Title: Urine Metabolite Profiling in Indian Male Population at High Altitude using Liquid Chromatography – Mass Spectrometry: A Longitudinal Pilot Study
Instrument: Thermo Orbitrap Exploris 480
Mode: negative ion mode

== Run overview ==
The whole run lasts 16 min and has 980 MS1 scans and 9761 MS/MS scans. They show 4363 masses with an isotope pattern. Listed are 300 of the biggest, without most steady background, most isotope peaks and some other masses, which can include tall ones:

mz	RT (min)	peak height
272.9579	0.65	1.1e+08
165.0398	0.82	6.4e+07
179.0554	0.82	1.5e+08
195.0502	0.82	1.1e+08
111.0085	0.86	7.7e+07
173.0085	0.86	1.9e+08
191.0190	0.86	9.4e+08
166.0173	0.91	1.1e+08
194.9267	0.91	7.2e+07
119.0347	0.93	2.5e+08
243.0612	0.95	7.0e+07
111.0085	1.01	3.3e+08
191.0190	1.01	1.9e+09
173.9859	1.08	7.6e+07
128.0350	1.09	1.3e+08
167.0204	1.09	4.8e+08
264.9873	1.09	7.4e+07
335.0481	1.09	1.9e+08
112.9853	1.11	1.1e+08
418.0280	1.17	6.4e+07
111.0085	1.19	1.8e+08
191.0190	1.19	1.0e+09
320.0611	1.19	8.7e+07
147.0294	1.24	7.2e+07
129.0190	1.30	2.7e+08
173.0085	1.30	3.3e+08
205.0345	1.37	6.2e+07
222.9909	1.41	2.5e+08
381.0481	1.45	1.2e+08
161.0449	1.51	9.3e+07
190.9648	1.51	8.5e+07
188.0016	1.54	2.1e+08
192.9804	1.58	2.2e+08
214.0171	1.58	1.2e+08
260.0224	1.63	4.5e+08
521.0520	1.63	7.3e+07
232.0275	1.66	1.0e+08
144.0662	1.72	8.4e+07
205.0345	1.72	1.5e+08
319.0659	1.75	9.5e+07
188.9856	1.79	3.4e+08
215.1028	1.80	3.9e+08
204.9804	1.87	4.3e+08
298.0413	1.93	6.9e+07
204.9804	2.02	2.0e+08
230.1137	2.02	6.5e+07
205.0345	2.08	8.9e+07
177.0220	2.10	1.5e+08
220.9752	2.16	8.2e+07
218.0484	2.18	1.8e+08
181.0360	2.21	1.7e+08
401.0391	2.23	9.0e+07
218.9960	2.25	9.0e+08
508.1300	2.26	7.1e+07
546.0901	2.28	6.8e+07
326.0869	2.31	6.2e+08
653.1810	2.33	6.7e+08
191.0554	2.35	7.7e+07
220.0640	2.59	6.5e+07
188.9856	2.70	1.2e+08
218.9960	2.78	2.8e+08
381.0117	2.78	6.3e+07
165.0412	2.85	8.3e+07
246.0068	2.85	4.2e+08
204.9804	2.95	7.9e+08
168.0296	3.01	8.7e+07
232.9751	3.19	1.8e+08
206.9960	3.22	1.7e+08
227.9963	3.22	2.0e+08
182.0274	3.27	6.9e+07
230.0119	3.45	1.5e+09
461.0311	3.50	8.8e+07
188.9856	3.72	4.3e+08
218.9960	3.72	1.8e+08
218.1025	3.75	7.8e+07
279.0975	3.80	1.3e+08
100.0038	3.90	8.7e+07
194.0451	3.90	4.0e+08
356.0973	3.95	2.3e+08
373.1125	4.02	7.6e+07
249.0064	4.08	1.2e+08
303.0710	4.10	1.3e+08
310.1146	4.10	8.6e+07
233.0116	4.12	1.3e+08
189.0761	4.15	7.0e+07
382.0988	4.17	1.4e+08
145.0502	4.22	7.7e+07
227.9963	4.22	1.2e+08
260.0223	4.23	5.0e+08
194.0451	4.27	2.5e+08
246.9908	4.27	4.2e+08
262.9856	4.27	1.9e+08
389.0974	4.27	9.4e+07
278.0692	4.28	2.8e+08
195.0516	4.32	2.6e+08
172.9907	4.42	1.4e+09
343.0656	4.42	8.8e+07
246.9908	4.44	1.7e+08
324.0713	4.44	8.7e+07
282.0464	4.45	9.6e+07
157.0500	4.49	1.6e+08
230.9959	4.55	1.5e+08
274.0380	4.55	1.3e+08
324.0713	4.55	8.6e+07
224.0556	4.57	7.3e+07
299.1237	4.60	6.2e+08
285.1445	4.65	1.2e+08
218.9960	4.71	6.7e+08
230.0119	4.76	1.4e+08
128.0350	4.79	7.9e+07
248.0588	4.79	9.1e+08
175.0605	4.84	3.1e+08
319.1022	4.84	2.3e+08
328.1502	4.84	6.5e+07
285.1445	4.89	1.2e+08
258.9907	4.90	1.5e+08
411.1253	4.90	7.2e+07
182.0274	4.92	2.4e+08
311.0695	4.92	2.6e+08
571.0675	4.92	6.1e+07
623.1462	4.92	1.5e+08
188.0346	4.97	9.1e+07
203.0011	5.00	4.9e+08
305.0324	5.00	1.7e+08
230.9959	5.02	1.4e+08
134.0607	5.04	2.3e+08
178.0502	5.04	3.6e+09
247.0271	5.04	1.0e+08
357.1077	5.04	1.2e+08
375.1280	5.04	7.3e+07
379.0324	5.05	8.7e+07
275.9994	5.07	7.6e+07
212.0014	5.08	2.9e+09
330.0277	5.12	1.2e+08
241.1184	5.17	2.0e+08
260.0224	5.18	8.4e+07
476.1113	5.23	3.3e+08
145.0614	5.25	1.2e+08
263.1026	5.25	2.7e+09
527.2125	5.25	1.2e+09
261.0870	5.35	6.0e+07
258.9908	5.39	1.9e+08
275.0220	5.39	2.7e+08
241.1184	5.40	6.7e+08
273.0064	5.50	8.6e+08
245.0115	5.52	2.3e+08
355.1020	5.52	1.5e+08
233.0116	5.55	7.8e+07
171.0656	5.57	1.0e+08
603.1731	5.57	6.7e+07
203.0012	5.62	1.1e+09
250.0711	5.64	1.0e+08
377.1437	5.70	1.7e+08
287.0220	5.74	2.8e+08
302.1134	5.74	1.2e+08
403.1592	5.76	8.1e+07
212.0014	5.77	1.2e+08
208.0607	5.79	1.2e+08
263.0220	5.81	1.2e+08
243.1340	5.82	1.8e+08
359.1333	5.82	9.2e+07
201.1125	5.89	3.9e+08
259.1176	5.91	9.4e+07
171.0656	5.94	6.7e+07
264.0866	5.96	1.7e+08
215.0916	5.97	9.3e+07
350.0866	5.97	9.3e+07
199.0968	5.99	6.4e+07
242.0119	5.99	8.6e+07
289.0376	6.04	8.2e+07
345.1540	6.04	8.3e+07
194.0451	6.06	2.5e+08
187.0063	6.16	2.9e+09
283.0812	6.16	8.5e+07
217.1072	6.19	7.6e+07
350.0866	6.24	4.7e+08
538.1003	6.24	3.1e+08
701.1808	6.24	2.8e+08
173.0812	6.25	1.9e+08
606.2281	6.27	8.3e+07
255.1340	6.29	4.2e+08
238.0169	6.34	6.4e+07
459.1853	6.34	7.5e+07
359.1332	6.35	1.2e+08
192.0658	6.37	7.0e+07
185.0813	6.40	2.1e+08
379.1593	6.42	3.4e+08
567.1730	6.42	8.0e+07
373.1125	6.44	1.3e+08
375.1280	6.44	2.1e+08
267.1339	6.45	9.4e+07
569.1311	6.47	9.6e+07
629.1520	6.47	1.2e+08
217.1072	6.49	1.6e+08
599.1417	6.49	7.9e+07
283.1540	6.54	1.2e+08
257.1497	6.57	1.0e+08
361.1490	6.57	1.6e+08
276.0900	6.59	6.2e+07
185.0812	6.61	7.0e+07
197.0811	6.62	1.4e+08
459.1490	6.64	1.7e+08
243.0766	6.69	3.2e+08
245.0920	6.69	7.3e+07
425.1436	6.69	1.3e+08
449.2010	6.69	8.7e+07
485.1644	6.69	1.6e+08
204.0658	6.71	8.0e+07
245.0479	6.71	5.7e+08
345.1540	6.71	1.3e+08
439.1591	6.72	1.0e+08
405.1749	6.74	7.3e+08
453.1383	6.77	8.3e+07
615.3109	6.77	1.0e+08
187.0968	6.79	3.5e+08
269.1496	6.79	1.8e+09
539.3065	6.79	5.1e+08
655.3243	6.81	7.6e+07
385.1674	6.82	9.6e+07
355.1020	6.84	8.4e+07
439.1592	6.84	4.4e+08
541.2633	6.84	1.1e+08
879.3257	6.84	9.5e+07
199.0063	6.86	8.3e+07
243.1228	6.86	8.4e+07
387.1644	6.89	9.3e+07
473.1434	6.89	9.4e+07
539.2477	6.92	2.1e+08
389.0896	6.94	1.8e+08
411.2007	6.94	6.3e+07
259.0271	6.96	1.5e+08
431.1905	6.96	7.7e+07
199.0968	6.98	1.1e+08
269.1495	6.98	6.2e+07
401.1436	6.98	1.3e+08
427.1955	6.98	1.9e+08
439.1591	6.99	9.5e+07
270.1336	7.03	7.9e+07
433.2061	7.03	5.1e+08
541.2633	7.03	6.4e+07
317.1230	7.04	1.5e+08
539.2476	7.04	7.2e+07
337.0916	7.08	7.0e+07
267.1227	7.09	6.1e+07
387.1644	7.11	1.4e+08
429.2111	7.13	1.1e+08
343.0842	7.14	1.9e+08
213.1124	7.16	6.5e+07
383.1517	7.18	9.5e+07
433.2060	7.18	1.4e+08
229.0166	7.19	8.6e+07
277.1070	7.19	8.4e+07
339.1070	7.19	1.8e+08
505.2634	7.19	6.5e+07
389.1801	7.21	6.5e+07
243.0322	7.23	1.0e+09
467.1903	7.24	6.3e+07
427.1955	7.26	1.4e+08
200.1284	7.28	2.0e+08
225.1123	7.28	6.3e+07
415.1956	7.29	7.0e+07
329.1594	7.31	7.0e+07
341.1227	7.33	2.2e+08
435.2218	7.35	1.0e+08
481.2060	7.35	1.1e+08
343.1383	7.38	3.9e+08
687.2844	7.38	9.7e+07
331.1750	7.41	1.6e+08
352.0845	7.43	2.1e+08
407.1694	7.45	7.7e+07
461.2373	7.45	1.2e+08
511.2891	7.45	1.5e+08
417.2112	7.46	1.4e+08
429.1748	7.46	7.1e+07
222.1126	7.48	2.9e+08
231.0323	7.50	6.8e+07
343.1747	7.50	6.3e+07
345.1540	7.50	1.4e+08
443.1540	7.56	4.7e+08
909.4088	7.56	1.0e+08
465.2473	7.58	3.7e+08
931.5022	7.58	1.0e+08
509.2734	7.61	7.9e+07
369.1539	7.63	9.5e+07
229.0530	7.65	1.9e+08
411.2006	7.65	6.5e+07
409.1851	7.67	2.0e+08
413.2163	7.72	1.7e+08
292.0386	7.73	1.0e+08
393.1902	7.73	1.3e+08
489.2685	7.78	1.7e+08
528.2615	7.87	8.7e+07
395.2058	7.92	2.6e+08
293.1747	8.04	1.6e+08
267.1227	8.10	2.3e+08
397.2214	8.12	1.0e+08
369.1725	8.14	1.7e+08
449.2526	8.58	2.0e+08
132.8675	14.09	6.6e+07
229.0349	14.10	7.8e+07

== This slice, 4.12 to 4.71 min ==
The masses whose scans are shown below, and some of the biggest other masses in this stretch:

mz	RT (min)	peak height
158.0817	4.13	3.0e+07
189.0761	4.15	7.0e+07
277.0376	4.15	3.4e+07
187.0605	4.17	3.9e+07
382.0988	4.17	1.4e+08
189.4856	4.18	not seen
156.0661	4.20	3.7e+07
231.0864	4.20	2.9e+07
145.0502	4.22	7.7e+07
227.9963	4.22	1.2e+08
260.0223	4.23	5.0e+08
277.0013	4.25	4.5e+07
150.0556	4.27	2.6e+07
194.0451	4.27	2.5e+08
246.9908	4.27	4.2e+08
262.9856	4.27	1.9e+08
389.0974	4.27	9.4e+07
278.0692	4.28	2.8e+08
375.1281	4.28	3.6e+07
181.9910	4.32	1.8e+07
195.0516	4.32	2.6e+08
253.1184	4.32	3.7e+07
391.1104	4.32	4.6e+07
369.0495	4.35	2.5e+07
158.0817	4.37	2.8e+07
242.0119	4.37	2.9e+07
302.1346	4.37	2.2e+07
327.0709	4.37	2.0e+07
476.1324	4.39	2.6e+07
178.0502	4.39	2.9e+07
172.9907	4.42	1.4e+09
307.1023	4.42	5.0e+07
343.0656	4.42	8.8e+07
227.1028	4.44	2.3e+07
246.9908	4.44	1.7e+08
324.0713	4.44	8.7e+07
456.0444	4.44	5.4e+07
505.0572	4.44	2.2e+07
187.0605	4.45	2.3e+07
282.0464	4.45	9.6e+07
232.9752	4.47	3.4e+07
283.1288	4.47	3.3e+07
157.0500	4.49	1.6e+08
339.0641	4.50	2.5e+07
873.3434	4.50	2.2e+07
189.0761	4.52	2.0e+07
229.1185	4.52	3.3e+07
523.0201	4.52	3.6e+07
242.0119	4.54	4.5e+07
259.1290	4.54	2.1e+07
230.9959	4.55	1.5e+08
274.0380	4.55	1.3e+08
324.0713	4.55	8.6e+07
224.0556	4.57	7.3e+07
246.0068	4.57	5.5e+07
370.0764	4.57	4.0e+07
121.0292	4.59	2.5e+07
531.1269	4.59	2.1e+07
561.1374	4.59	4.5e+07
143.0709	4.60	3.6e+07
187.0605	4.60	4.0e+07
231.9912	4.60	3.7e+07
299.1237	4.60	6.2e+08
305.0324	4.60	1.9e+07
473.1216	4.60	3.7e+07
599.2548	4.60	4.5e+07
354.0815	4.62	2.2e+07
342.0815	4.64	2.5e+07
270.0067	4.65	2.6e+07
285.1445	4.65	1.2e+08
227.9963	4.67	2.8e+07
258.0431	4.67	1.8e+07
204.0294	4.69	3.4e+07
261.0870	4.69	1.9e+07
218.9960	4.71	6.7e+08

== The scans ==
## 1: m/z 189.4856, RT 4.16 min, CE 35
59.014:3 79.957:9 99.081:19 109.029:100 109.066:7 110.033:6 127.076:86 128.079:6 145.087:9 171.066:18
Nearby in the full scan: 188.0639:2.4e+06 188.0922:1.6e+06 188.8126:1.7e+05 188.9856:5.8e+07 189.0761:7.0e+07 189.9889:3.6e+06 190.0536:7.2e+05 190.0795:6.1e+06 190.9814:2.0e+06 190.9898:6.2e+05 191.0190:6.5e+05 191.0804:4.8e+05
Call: No formula scored well. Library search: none.

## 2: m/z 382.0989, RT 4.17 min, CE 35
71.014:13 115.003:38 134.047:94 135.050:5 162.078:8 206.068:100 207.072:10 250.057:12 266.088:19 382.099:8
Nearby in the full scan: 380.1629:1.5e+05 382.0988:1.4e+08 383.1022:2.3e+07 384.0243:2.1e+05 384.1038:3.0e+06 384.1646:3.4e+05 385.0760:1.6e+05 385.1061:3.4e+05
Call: Putatively S-N6-succinyladenosine (C14H17N5O8, [M-H]-): O=C(O)CC(Nc1ncnc2c1ncn2C1OC(CO)C(O)C1O)C(=O)O.
Peak formulas, by exact mass: m/z 382.099 precursor; m/z 266.088 C10H12N5O4- (piece *Nc1ncnc2c1ncn2C1OC(CO)C(O)C1O); m/z 250.057 C9H8N5O4- (piece *n1cnc2c(NC(CC(=O)O)C(=O)O)ncnc21); m/z 206.068 C8H8N5O2-; m/z 162.078 C7H8N5-; m/z 134.047 C5H4N5- deprotonated adenine; m/z 115.003 C4H3O4- (piece *C(CC(=O)O)C(=O)O); m/z 71.014 C3H3O2-

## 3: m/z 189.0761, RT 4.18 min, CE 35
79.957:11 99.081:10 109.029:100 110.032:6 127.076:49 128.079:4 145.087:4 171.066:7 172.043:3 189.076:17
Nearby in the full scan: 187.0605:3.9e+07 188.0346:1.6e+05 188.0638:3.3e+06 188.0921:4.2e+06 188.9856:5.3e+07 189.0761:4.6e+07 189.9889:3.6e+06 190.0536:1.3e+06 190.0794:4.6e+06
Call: Ion formula C8H13O5-; adduct and structure open. Confidence 1.00.
Peak formulas, by exact mass: m/z 189.076 precursor; m/z 171.066 C8H11O4- (H2O lost); m/z 145.087 C7H13O3- (CO2 lost); m/z 127.076 C7H11O2- (CH2O3 lost); m/z 109.029 C6H5O2-; m/z 99.081 C6H11O- (C2H2O4 lost)

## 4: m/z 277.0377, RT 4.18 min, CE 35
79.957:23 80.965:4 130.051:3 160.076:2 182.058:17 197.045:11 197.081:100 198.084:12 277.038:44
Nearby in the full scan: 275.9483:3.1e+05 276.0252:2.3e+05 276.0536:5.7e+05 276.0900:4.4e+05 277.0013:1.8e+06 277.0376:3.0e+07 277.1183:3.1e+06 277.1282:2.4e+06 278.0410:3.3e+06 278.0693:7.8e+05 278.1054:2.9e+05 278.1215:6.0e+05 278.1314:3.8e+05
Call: Ion C10H13O7S-, likely [M-H]- of C10H14O7S; structure open. Confidence 0.99.
Peak formulas, by exact mass: m/z 277.038 precursor; m/z 197.081 C10H13O4- (SO3 lost); m/z 197.045 C9H9O5- (CH4O2S lost); m/z 182.058 C9H10O4-•; m/z 80.965 HO3S-

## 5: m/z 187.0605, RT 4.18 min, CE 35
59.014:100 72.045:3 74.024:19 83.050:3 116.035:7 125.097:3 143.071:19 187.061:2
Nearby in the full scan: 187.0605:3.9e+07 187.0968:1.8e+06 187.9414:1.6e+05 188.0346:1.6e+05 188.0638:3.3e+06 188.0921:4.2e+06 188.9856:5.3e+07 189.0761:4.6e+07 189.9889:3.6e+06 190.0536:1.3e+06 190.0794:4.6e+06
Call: Ion C8H11O5-, likely [M-H]- of C8H12O5; structure open. Confidence 0.74.
Peak formulas, by exact mass: m/z 187.061 precursor; m/z 143.071 C7H11O3- (CO2 lost); m/z 59.014 C2H3O2-

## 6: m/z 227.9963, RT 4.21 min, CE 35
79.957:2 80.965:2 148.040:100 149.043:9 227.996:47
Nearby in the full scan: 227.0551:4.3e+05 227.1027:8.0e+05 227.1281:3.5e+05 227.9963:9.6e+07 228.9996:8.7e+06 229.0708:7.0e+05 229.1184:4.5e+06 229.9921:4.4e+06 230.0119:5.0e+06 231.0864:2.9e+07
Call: Ion C8H6NO5S-, likely [M-H]- of C8H7NO5S; structure open. Confidence 1.00.
Peak formulas, by exact mass: m/z 227.996 precursor; m/z 148.040 C8H6NO2- (SO3 lost)
Candidates for C8H7NO5S [M-H]-, with the chance of each: (5-hydroxy-1H-indol-6-yl) hydrogen sulfate, O=S(=O)(O)Oc1cc2[nH]ccc2cc1O, p=0.07; 5,6-dihydroxyindole-1-sulfonic acid, O=S(=O)(O)n1ccc2cc(O)c(O)cc21, p=0.05; O=S(=O)(O)Oc1cc2cc[nH]c2cc1O (in silico), p=0.03; not listed, p=0.85

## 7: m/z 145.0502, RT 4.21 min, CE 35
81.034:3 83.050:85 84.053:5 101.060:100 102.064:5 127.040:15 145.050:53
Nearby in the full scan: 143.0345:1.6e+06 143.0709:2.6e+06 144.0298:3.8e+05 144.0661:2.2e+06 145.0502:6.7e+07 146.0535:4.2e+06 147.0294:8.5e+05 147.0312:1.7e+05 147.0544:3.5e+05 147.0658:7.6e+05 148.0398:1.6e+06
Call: Ion formula C6H9O4-; adduct and structure open. Confidence 1.00.
Peak formulas, by exact mass: m/z 145.050 precursor; m/z 127.040 C6H7O3- (H2O lost); m/z 101.060 C5H9O2- (CO2 lost); m/z 83.050 C5H7O- (CH2O3 lost)

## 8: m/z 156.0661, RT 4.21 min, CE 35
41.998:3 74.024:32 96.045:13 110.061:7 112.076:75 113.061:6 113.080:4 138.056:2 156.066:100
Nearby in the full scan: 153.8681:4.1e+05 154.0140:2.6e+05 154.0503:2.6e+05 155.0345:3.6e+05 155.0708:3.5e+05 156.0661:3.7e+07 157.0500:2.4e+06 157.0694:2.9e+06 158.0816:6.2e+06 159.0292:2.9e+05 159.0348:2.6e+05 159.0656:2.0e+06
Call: Ion formula C7H10NO3-; adduct and structure open. Confidence 1.00.
Peak formulas, by exact mass: m/z 156.066 precursor; m/z 113.061 C6H9O2- (HNCO lost); m/z 112.076 C6H10NO- (CO2 lost); m/z 110.061 C6H8NO- (CH2O2 lost); m/z 96.045 C5H6NO- (C2H4O2 lost); m/z 74.024 C2H4NO2- (C5H6O lost)

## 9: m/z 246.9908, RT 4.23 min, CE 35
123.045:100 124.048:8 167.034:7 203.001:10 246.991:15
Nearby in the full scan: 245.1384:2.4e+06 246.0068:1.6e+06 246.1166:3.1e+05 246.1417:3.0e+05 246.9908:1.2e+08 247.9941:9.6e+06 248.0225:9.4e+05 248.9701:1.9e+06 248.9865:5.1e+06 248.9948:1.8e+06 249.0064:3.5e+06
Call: Ion C8H7O7S-, likely [M-H]- of C8H8O7S; structure open. Confidence 1.00. Class: Organic sulfuric acids and derivatives.
Peak formulas, by exact mass: m/z 246.991 precursor; m/z 203.001 C7H7O5S- (CO2 lost); m/z 167.034 C8H7O4- (SO3 lost); m/z 123.045 C7H7O2-
Candidates for C8H8O7S [M-H]-, with the chance of each: 2-[4-hydroxy-3-(sulfooxy)phenyl]acetic acid, O=C(O)Cc1ccc(O)c(OS(=O)(=O)O)c1, p=0.13; Sulfonyloxydihydroxyphenylacetic acid, O=C(O)Cc1ccc(OS(=O)(=O)O)c(O)c1, p=0.09; not listed, p=0.78

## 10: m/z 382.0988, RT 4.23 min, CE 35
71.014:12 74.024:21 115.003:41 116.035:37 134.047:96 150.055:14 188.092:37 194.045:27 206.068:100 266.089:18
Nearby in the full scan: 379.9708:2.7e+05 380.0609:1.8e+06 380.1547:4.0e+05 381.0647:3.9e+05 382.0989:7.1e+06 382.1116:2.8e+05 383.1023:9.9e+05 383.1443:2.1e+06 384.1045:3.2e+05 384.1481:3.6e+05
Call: C14H17N5O8, [M-H]-: S-N6-succinyladenosine or an isomer (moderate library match). O=C(O)CC(Nc1ncnc2c1ncn2C1OC(CO)C(O)C1O)C(=O)O.
Peak formulas, by exact mass: m/z 266.089 C10H12N5O4-; m/z 206.068 C8H8N5O2-; m/z 134.047 C5H4N5-; m/z 115.003 C4H3O4-; m/z 71.014 C3H3O2-

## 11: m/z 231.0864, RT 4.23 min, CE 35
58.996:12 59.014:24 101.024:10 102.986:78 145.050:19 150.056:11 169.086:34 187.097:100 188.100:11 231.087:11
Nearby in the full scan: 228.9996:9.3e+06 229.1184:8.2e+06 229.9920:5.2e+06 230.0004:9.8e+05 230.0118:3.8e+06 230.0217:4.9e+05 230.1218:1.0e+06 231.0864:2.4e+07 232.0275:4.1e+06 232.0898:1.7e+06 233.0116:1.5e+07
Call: Ion C10H15O6-, likely [M-H]- of C10H16O6; structure open. Confidence 0.98.
Peak formulas, by exact mass: m/z 231.087 precursor; m/z 187.097 C9H15O4- (CO2 lost); m/z 169.086 C9H13O3- (CH2O3 lost); m/z 145.050 C6H9O4- (C4H6O2 lost); m/z 101.024 C4H5O3-; m/z 59.014 C2H3O2-

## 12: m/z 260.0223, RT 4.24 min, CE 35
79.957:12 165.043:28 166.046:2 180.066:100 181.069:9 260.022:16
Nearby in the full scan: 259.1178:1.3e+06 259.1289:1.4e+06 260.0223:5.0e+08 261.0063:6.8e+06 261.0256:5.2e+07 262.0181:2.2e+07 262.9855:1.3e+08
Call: Ion formula C9H10NO6S-; adduct and structure open. Confidence 1.00.
Peak formulas, by exact mass: m/z 260.022 precursor; m/z 180.066 C9H10NO3- (SO3 lost); m/z 165.043 C8H7NO3-•

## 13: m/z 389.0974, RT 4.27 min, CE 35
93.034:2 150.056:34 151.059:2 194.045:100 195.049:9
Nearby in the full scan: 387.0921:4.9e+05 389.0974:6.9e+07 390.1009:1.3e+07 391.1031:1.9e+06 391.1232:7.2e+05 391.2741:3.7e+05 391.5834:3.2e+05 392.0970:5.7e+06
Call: Ion formula C18H17N2O8-; adduct and structure open. Confidence 1.00.
Peak formulas, by exact mass: m/z 194.045 C9H8NO4-; m/z 150.056 C8H8NO2-

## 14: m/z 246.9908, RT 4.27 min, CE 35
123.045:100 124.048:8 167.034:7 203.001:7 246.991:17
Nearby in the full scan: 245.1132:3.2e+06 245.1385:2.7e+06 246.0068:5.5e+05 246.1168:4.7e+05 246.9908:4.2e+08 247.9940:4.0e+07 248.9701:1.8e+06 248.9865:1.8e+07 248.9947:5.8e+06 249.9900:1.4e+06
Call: Ion C8H7O7S-, likely [M-H]- of C8H8O7S; structure open. Confidence 1.00.
Peak formulas, by exact mass: m/z 246.991 precursor; m/z 203.001 C7H7O5S- (CO2 lost); m/z 167.034 C8H7O4- (SO3 lost); m/z 123.045 C7H7O2-
Candidates for C8H8O7S [M-H]-, with the chance of each: 2-[4-hydroxy-3-(sulfooxy)phenyl]acetic acid, O=C(O)Cc1ccc(O)c(OS(=O)(=O)O)c1, p=0.13; Sulfonyloxydihydroxyphenylacetic acid, O=C(O)Cc1ccc(OS(=O)(=O)O)c(O)c1, p=0.09; not listed, p=0.78

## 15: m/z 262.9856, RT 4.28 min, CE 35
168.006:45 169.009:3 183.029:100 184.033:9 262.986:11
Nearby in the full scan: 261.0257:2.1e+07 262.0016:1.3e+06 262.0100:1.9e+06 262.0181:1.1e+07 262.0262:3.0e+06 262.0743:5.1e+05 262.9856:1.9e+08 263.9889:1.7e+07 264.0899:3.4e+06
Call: Ion C8H7O8S-, likely [M-H]- of C8H8O8S; structure open. Confidence 0.99. Class: Benzene and substituted derivatives.
Peak formulas, by exact mass: m/z 262.986 precursor; m/z 183.029 C8H7O5- (SO3 lost); m/z 168.006 C7H4O5-•
Candidates for C8H8O8S [M-H]-, with the chance of each: 3-hydroxy-5-methoxy-4-(sulfooxy)benzoic acid, COc1cc(C(=O)O)cc(O)c1OS(=O)(=O)O, p=0.30; Methylgallic O-sulfate, COc1c(O)cc(C(=O)O)cc1OS(=O)(=O)O, p=0.19; 4-hydroxy-3-methoxy-5-sulfooxybenzoic acid, COc1cc(C(=O)O)cc(OS(=O)(=O)O)c1O, p=0.11; not listed, p=0.40

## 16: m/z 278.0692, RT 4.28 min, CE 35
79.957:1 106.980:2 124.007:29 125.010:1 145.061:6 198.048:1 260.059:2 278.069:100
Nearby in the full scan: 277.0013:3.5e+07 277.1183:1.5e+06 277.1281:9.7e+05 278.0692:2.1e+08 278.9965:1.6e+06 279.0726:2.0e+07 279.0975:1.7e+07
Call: Ion C10H16NO6S-, likely [M-H]- of C10H17NO6S; structure open. Confidence 0.99.
Peak formulas, by exact mass: m/z 278.069 precursor; m/z 260.059 C10H14NO5S- (H2O lost); m/z 124.007 C2H6NO3S-; m/z 106.980 C2H3O3S-

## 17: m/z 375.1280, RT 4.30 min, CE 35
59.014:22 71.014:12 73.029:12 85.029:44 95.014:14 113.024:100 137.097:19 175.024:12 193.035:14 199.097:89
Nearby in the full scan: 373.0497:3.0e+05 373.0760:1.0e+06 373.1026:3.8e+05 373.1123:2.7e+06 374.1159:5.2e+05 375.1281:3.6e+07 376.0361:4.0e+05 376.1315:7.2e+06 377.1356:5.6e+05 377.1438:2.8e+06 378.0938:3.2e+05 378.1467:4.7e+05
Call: Ion C16H23O10-, likely [M-H]- of C16H24O10; structure open. Confidence 0.97.
Peak formulas, by exact mass: m/z 199.097 C10H15O4-; m/z 193.035 C6H9O7-; m/z 175.024 C6H7O6-; m/z 137.097 C9H13O-; m/z 113.024 C5H5O3-; m/z 95.014 C5H3O2-; m/z 85.029 C4H5O2-; m/z 73.029 C3H5O2-; m/z 71.014 C3H3O2-; m/z 59.014 C2H3O2-

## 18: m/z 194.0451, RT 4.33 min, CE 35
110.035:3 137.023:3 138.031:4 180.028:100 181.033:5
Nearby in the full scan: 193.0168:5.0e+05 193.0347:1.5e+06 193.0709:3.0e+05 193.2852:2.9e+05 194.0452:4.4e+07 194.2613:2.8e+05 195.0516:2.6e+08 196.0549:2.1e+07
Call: Ion formula C9H8NO4-; adduct and structure open. This scan alone may not settle the call. Much of the strong signal is not assigned to this ion.

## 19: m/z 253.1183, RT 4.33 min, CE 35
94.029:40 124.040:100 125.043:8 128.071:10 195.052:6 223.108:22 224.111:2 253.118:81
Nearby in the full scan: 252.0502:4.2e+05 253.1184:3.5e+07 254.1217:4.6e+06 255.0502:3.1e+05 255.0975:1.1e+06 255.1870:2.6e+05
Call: Ion C12H17N2O4-, likely [M-H]- of C12H18N2O4; structure open. Confidence 0.99.
Peak formulas, by exact mass: m/z 253.118 precursor; m/z 223.108 C11H15N2O3- (CH2O lost); m/z 128.071 C6H10NO2-; m/z 124.040 C6H6NO2-; m/z 94.029 C5H4NO-
Candidates for C12H18N2O4 [M-H]-, with the chance of each: pyrraline, NC(CCCCn1c(C=O)ccc1CO)C(=O)O, p=0.23; Pyridosine, Cc1cc(=O)c(O)cn1CCCCC(N)C(=O)O, p=0.06; NC(CCCC[n+]1cc([O-])cc(CO)c1)C(=O)O, p=0.03; CCCCC(Nn1c(C=O)ccc1CO)C(=O)O, p=0.03; not listed, p=0.65

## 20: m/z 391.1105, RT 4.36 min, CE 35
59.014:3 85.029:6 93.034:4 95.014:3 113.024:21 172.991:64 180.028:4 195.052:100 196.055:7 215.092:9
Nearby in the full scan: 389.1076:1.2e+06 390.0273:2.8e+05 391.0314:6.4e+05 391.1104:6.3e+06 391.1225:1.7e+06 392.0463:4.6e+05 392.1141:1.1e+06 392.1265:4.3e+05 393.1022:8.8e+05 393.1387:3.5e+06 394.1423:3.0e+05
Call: The ion at 195.052 would be the monomer if this is a proton-bound dimer. Low-mass fragments fit 113.024 C5H5O3-, 85.029 C4H5O2-. Commonly read as 113.024 (hexuronic acid or hexose fragment), though other structures fit. No formula scored well. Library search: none.

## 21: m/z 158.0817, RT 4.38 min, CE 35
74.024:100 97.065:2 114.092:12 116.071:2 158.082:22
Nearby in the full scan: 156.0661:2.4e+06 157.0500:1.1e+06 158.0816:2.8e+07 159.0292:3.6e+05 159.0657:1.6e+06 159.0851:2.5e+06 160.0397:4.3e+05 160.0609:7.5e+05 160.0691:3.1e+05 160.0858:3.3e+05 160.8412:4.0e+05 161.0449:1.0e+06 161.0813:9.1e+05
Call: Ion C7H12NO3-, likely [M-H]- of C7H13NO3; structure open. Confidence 0.98. Class: Carboxylic acids and derivatives.
Peak formulas, by exact mass: m/z 158.082 precursor; m/z 114.092 C6H12NO- (CO2 lost); m/z 74.024 C2H4NO2- (C5H8O lost)
Candidates for C7H13NO3 [M-H]-, with the chance of each: Isovalerylglycine, CC(C)CC(=O)NCC(=O)O, p=0.08; Gly-C5:0, CCCCC(=O)NCC(=O)O, p=0.07; 2-methylbutyrylglycine, CCC(C)C(=O)NCC(=O)O, p=0.05; not listed, p=0.80

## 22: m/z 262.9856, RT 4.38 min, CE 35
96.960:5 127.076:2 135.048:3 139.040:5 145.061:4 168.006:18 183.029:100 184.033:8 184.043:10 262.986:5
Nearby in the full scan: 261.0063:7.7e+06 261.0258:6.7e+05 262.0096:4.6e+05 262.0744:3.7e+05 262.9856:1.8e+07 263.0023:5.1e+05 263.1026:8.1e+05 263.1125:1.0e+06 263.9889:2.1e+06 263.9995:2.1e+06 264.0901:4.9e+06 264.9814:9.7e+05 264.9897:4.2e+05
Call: Level 3: related to the [M-H]- ion of Syringic acid sulfate, COc1cc(C(=O)O)cc(OC)c1OS(=O)(=O)O, with -CH2 (-14.0157 Da). 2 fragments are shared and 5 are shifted. Formula C8H8O8S, [M-H]-. Likely change: one CH2 fewer (demethylated form or lower homolog). The link is tentative.
Peak formulas, by exact mass: m/z 262.986 precursor; m/z 183.029 C8H7O5- (SO3 lost); m/z 168.006 C7H4O5-•; m/z 139.040 C7H7O3-; m/z 96.960 HO4S-

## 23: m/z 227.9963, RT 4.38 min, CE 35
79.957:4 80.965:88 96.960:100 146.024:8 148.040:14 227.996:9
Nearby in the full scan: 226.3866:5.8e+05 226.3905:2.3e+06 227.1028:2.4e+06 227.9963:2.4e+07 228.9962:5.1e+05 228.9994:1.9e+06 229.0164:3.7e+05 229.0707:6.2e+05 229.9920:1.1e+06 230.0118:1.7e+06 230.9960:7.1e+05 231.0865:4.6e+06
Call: Ion formula C8H6NO5S-; adduct and structure open. Confidence 1.00.
Peak formulas, by exact mass: m/z 227.996 precursor; m/z 148.040 C8H6NO2- (SO3 lost); m/z 96.960 HO4S-; m/z 80.965 HO3S-

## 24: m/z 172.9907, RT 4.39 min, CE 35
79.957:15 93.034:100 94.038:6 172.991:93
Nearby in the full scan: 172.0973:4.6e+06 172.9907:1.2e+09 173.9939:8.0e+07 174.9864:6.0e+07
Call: Best structure, with high confidence: Phenylsulfate, O=S(=O)(O)Oc1ccccc1 (C6H6O4S, [M-H]-). Confidence 0.94.
Peak formulas, by exact mass: m/z 172.991 precursor; m/z 93.034 C6H5O- (piece *Oc1ccccc1)
Candidates for C6H6O4S [M-H]-, with the chance of each: Phenylsulfate, O=S(=O)(O)Oc1ccccc1, p=0.94; not listed, p=0.06

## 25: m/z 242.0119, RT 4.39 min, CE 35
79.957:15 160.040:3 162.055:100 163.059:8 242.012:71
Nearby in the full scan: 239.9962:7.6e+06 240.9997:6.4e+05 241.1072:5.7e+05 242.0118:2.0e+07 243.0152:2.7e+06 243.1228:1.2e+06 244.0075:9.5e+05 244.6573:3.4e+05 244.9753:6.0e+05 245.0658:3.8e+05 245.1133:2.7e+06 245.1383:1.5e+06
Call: Ion C9H8NO5S-, likely [M-H]- of C9H9NO5S; structure open. Confidence 1.00. Class: Organic sulfuric acids and derivatives.
Peak formulas, by exact mass: m/z 242.012 precursor; m/z 162.055 C9H8NO2- (SO3 lost)

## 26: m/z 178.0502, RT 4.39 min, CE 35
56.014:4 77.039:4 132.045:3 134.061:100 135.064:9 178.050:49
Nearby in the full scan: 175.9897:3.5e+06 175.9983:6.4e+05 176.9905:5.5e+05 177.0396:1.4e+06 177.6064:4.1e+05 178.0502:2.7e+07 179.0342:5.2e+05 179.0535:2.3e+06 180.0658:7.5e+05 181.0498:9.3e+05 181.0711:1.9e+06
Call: Ion formula C9H8NO3-; adduct and structure open. Confidence 1.00.
Peak formulas, by exact mass: m/z 178.050 precursor; m/z 134.061 C8H8NO- (CO2 lost)

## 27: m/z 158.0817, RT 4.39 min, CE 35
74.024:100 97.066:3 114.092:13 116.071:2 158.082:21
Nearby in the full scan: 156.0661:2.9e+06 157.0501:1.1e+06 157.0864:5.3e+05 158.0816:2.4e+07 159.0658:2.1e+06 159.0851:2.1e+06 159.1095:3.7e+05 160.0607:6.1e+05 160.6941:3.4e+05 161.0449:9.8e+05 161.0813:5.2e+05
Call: Ion C7H12NO3-, likely [M-H]- of C7H13NO3; structure open. Confidence 0.98.
Peak formulas, by exact mass: m/z 158.082 precursor; m/z 114.092 C6H12NO- (CO2 lost); m/z 74.024 C2H4NO2- (C5H8O lost)
Candidates for C7H13NO3 [M-H]-, with the chance of each: Isovalerylglycine, CC(C)CC(=O)NCC(=O)O, p=0.08; Gly-C5:0, CCCCC(=O)NCC(=O)O, p=0.07; 2-methylbutyrylglycine, CCC(C)C(=O)NCC(=O)O, p=0.05; not listed, p=0.80

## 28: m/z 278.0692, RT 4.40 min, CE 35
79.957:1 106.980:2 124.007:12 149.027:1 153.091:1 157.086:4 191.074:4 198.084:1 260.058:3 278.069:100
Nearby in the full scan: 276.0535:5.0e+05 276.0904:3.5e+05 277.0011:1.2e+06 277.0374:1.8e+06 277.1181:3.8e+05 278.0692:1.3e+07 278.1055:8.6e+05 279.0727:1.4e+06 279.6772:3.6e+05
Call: Ion C10H16NO6S-, likely [M-H]- of C10H17NO6S; structure open. Confidence 0.88.
Peak formulas, by exact mass: m/z 278.069 precursor; m/z 260.058 C10H14NO5S- (H2O lost); m/z 191.074 C8H15O3S- (C2HNO3 lost); m/z 157.086 C8H13O3-; m/z 153.091 C9H13O2-; m/z 149.027 C5H9O3S-; m/z 124.007 C2H6NO3S-; m/z 106.980 C2H3O3S-

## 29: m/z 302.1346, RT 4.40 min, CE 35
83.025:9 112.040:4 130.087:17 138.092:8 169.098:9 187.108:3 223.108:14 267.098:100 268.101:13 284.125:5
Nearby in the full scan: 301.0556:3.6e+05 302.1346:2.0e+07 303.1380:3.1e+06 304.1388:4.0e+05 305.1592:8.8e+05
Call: Ion C12H20N3O6-, likely [M-H]- of C12H21N3O6; structure open. Confidence 1.00.
Peak formulas, by exact mass: m/z 284.125 C12H18N3O5- (H2O lost); m/z 267.098 C12H15N2O5- (H2O + NH3 lost); m/z 223.108 C11H15N2O3- (CH5NO3 lost); m/z 169.098 C8H13N2O2-; m/z 138.092 C8H12NO-; m/z 130.087 C6H12NO2-; m/z 83.025 C3H3N2O-
Candidates for C12H21N3O6 [M-H]-, with the chance of each: Asp-Gly-Leu, CC(C)CC(NC(=O)CNC(=O)C(N)CC(=O)O)C(=O)O, p=0.18; Asp-Gly-Ile, CCC(C)C(NC(=O)CNC(=O)C(N)CC(=O)O)C(=O)O, p=0.08; not listed, p=0.74

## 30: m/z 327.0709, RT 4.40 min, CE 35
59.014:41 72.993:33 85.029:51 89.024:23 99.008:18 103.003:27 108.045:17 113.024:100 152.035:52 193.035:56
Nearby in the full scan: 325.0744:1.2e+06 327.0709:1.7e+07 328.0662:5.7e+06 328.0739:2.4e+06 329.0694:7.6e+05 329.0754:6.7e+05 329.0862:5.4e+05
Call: Ion C14H15O9-, likely [M-H]- of C14H16O9; structure open. Confidence 1.00. Class: Organooxygen compounds.
Peak formulas, by exact mass: m/z 193.035 C6H9O7-; m/z 113.024 C5H5O3-; m/z 103.003 C3H3O4-; m/z 99.008 C4H3O3-; m/z 89.024 C3H5O3-; m/z 85.029 C4H5O2-; m/z 72.993 C2HO3-; m/z 59.014 C2H3O2-

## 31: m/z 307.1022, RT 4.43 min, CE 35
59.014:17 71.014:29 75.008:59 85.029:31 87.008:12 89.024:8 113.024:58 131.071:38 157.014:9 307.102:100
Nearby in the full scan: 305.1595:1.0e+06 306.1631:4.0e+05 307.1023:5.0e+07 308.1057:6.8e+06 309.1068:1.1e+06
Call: Ion C12H19O9-, likely [M-H]- of C12H20O9; structure open. Confidence 0.99.
Peak formulas, by exact mass: m/z 307.102 precursor; m/z 157.014 C6H5O5-; m/z 131.071 C6H11O3-; m/z 113.024 C5H5O3-; m/z 89.024 C3H5O3-; m/z 87.008 C3H3O3-; m/z 85.029 C4H5O2-; m/z 75.008 C2H3O3-; m/z 71.014 C3H3O2-; m/z 59.014 C2H3O2-

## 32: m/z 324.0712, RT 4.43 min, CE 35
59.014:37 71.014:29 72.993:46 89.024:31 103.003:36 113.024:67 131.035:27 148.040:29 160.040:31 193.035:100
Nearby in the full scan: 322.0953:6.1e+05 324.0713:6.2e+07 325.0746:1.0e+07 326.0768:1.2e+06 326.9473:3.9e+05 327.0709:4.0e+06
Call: Ion C14H14NO8-, likely [M-H]- of C14H15NO8; structure open. Confidence 1.00.
Peak formulas, by exact mass: m/z 193.035 C6H9O7-; m/z 160.040 C9H6NO2-; m/z 148.040 C8H6NO2-; m/z 131.035 C5H7O4-; m/z 113.024 C5H5O3-; m/z 103.003 C3H3O4-; m/z 89.024 C3H5O3-; m/z 72.993 C2HO3-; m/z 71.014 C3H3O2-; m/z 59.014 C2H3O2-

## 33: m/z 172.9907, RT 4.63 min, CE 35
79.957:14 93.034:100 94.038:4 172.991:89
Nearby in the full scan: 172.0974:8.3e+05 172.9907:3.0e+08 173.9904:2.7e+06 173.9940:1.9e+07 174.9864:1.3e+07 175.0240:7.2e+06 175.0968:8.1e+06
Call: Ion formula C6H5O4S-; adduct and structure open. Confidence 1.00. Class: Organic sulfuric acids and derivatives.
Peak formulas, by exact mass: m/z 172.991 precursor; m/z 93.034 C6H5O- (SO3 lost)

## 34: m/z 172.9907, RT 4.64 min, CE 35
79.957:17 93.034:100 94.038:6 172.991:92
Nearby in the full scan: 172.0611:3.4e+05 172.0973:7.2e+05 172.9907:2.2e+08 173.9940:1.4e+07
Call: Ion formula C6H5O4S-; adduct and structure open. Confidence 1.00. Class: Organic sulfuric acids and derivatives.
Peak formulas, by exact mass: m/z 172.991 precursor; m/z 93.034 C6H5O- (SO3 lost)

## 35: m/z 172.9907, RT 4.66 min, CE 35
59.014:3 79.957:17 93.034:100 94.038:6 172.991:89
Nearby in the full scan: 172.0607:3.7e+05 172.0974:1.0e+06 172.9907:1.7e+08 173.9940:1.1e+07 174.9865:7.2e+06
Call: Ion formula C6H5O4S-; adduct and structure open. Confidence 1.00.
Peak formulas, by exact mass: m/z 172.991 precursor; m/z 93.034 C6H5O- (SO3 lost)

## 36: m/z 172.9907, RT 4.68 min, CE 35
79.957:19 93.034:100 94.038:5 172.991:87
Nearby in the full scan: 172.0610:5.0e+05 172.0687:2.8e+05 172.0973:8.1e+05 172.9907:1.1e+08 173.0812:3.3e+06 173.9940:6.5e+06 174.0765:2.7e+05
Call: Ion formula C6H5O4S-; adduct and structure open. Confidence 1.00.
Peak formulas, by exact mass: m/z 172.991 precursor; m/z 93.034 C6H5O- (SO3 lost)

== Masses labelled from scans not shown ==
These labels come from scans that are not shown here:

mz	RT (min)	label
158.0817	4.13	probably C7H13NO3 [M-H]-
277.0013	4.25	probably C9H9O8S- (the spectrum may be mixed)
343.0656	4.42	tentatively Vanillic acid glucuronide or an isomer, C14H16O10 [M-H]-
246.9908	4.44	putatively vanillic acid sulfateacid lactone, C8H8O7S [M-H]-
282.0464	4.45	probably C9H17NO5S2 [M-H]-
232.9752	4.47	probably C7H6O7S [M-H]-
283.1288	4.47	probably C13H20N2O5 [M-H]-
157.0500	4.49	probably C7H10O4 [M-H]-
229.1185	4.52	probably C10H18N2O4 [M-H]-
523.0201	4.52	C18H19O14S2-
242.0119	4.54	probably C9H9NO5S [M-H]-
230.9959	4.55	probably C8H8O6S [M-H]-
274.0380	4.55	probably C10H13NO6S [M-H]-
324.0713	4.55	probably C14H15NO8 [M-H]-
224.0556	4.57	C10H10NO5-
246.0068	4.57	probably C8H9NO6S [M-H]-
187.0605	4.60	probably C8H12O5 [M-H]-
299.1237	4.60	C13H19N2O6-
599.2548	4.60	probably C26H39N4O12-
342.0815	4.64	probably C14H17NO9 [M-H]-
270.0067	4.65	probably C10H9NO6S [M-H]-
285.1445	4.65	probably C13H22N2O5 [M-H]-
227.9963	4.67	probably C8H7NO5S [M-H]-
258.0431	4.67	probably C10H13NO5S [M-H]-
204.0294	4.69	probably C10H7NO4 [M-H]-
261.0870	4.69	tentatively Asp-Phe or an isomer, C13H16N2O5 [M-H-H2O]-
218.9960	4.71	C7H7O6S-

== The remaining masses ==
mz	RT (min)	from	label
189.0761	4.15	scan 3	C8H13O5-
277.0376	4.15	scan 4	probably C10H14O7S [M-H]-
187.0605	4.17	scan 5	probably C8H12O5 [M-H]-
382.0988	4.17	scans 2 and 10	putatively S-N6-succinyladenosine, C14H17N5O8 [M-H]-
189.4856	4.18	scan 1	not assigned
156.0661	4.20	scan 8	C7H10NO3-
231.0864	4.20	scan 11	probably C10H16O6 [M-H]-
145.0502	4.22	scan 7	C6H9O4-
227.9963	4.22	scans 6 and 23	probably C8H7NO5S [M-H]-
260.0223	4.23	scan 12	C9H10NO6S-
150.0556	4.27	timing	probably an in-source fragment of the molecule that gives 389.0974 (C18H17N2O8-)
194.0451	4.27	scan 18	probably C9H8NO4- (the spectrum may be mixed)
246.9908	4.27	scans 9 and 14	probably C8H8O7S [M-H]-
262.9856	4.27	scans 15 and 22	probably C8H8O8S [M-H]-
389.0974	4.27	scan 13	C18H17N2O8-
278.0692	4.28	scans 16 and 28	probably C10H17NO6S [M-H]-
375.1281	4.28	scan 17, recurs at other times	probably C16H24O10 [M-H]- (perhaps background, or a peak's tail)
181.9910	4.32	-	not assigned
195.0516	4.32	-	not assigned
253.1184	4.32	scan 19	probably C12H18N2O4 [M-H]-
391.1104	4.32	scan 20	not assigned
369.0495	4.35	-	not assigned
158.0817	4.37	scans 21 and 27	probably C7H13NO3 [M-H]-
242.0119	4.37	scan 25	probably C9H9NO5S [M-H]-
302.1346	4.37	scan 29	probably C12H21N3O6 [M-H]-
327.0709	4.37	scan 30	probably C14H16O9 [M-H]-
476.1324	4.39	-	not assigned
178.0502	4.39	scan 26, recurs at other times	C9H8NO3- (perhaps background, or a peak's tail)
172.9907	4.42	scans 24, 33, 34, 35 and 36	Phenylsulfate, C6H6O4S [M-H]-
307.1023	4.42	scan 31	probably C12H20O9 [M-H]-
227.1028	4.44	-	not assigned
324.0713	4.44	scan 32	probably C14H15NO8 [M-H]-
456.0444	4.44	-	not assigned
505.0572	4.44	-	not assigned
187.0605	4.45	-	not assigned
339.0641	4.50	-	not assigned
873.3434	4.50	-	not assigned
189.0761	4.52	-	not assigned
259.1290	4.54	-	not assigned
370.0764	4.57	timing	probably [M+HCOO]- of the molecule that gives 324.0713 (C14H15NO8)
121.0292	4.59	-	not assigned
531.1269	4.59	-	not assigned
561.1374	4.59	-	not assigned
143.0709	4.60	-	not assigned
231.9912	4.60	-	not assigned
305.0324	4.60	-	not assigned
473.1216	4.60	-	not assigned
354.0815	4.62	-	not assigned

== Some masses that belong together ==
- At 4.55 min, 2 masses probably come from one molecule, C14H15NO8: 324.0713 [M-H]- and 370.0764 [M+HCOO]-.